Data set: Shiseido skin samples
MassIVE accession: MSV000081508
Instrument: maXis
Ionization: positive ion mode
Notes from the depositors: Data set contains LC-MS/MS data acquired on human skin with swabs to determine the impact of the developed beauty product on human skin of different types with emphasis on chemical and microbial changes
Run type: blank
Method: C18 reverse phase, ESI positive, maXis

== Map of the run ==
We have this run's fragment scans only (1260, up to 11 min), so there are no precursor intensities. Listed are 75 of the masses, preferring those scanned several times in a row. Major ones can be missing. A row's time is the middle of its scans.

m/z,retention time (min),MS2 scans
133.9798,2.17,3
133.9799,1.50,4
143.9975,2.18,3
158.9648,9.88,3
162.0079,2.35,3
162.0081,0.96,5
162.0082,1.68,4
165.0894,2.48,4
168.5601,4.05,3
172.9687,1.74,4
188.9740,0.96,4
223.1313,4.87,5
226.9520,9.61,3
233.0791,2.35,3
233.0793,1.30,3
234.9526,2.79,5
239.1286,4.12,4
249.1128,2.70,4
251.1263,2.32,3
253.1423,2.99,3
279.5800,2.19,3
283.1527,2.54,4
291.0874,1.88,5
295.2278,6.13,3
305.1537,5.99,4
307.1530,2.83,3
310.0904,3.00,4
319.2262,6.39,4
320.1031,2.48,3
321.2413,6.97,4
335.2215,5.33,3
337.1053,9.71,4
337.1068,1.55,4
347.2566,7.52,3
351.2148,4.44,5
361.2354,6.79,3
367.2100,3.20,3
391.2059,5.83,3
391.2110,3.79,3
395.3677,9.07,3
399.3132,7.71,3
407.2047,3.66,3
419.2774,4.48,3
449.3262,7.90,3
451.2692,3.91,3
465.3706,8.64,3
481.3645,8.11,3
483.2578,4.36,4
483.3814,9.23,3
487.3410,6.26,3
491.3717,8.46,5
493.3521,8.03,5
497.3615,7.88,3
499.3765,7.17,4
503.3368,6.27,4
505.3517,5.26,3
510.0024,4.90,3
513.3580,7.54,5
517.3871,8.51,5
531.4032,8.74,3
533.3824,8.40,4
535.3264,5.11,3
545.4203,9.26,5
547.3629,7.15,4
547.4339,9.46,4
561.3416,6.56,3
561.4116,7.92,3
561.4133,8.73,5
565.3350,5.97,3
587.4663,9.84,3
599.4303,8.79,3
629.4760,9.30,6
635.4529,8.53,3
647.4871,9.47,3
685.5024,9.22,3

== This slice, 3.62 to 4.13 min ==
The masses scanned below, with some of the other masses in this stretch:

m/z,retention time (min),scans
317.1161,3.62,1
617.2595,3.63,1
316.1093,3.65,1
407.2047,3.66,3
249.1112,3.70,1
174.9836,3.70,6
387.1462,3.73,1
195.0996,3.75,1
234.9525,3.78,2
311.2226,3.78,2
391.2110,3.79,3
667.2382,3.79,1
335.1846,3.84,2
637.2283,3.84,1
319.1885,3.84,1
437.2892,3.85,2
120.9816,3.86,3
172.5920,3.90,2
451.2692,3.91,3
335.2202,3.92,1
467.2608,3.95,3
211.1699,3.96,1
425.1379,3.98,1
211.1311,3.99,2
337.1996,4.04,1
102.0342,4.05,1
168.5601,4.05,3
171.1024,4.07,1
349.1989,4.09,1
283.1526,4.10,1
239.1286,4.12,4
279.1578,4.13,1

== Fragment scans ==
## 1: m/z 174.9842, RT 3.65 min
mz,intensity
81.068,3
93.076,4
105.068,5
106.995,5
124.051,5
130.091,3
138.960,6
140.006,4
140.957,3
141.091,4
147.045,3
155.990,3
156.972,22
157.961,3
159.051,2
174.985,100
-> Likely inorganic or metal-containing ion. A better scan would help confirm this. Confidence 0.78.

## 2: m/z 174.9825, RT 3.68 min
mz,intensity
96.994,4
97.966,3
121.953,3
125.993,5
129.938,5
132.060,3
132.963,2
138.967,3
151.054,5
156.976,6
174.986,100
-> Likely inorganic or metal-containing ion. A better scan would help confirm this. Confidence 0.73.

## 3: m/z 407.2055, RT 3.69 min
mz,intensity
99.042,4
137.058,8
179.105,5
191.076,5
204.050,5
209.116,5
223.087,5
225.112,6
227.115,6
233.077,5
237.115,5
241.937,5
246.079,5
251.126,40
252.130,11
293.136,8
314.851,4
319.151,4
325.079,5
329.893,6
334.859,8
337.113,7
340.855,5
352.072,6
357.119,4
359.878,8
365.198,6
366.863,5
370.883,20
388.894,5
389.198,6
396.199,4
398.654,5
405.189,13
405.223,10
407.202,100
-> Tentative composition C20H32NaO7+. The call may need more than this one scan.

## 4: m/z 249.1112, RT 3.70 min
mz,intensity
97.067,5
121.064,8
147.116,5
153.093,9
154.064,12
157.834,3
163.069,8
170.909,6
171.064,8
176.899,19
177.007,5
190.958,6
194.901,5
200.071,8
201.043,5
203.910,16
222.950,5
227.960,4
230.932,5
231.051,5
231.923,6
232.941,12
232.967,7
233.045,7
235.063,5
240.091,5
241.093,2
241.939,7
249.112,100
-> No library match. No formula scored well. Losses from the precursor: C6H6 to 171.064. By mass alone: 97.067 C6H9O+.

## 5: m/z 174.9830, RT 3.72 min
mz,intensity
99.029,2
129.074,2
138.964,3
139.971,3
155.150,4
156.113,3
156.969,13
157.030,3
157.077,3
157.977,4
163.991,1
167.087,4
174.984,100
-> Likely inorganic or metal-containing ion. A better scan would help confirm this. Confidence 0.74.

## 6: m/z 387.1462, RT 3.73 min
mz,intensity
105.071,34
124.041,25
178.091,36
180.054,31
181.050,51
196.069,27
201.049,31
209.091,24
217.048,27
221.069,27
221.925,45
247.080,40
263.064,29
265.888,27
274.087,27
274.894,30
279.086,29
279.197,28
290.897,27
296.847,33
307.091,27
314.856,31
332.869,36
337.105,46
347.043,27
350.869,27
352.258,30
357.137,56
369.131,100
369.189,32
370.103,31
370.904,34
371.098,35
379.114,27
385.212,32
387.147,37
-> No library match. No formula scored well. Losses from the precursor: CH2O to 357.137.

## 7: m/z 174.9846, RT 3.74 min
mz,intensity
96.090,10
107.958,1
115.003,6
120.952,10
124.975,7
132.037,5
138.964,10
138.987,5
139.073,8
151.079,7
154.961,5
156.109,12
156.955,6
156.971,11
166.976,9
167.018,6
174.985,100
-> Likely inorganic or metal-containing ion. A better scan would help confirm this. Confidence 0.76.

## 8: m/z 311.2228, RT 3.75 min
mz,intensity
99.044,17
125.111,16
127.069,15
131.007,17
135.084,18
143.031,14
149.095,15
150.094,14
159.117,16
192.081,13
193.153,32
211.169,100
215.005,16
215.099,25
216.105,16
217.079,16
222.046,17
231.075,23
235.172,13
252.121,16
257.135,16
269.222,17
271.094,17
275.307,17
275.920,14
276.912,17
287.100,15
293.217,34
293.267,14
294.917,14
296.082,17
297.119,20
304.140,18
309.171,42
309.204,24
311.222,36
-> Tentative composition C18H31O4+. A better scan would help confirm this. Much of the strong signal is not assigned to this ion.

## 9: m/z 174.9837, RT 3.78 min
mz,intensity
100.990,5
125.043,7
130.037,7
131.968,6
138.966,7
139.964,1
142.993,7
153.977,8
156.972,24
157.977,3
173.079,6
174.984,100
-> Likely inorganic or metal-containing ion. A better scan would help confirm this. Confidence 0.78.

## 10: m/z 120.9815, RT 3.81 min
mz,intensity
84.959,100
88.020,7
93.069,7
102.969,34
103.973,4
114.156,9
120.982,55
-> Likely inorganic or metal-containing ion. A better scan would help confirm this. Confidence 0.74.

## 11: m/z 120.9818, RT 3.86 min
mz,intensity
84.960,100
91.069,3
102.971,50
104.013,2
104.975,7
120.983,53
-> Probably not a sample metabolite as such: calcium adduct ion, CaCH5O4+. A better scan would help confirm this. Confidence 0.78.

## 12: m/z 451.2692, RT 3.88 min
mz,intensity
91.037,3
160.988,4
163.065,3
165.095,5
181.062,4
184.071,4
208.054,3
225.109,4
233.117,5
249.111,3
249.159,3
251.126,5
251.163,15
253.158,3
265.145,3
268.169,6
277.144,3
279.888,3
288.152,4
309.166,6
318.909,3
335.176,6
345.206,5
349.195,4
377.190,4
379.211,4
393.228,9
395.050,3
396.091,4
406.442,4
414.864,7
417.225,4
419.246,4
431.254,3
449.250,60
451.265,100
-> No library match. Formula candidates: C26H35N4O3+, score 0.08. By mass alone: 91.037 C3H7O3+.

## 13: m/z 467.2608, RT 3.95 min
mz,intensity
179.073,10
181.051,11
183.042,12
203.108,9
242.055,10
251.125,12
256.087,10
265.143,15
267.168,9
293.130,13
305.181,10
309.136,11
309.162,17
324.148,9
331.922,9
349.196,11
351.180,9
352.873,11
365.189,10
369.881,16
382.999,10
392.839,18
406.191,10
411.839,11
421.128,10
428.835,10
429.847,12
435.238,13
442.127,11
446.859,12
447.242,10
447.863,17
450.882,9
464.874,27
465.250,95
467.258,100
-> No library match. No formula scored well. Losses from the precursor: CH4O to 435.238.

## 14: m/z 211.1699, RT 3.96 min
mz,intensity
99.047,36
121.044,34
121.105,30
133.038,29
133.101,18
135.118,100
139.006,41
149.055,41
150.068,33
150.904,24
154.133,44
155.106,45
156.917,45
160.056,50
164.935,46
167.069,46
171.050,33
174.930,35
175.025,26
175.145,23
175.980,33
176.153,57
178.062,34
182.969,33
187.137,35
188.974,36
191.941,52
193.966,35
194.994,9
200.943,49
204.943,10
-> Tentative composition C13H23O2+. Much of the strong signal is not assigned to this ion.

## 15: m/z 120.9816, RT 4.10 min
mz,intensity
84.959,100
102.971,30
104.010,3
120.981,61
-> Likely inorganic or metal-containing ion. A better scan would help confirm this. Confidence 0.77.

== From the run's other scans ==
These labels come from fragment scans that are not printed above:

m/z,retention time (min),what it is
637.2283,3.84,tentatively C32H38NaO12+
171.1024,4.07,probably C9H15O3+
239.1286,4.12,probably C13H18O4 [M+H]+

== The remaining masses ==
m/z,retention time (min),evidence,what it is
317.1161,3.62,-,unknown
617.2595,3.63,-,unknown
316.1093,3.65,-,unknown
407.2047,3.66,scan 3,tentatively C20H32NaO7+
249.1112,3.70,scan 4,unknown
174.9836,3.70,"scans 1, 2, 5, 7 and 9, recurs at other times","probably an inorganic or metal-containing ion (perhaps background, or a peak's tail)"
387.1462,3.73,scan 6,unknown
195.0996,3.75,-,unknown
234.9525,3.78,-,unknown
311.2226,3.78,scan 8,tentatively C18H31O4+ (the spectrum may be mixed)
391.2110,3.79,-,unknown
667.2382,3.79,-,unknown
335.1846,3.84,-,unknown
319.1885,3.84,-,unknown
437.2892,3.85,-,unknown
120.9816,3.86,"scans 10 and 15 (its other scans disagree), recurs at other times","probably an inorganic or metal-containing ion (perhaps background, or a peak's tail)"
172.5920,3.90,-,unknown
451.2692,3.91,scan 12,unknown
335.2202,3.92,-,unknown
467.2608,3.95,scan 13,unknown
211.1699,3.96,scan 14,tentatively C13H23O2+ (the spectrum may be mixed)
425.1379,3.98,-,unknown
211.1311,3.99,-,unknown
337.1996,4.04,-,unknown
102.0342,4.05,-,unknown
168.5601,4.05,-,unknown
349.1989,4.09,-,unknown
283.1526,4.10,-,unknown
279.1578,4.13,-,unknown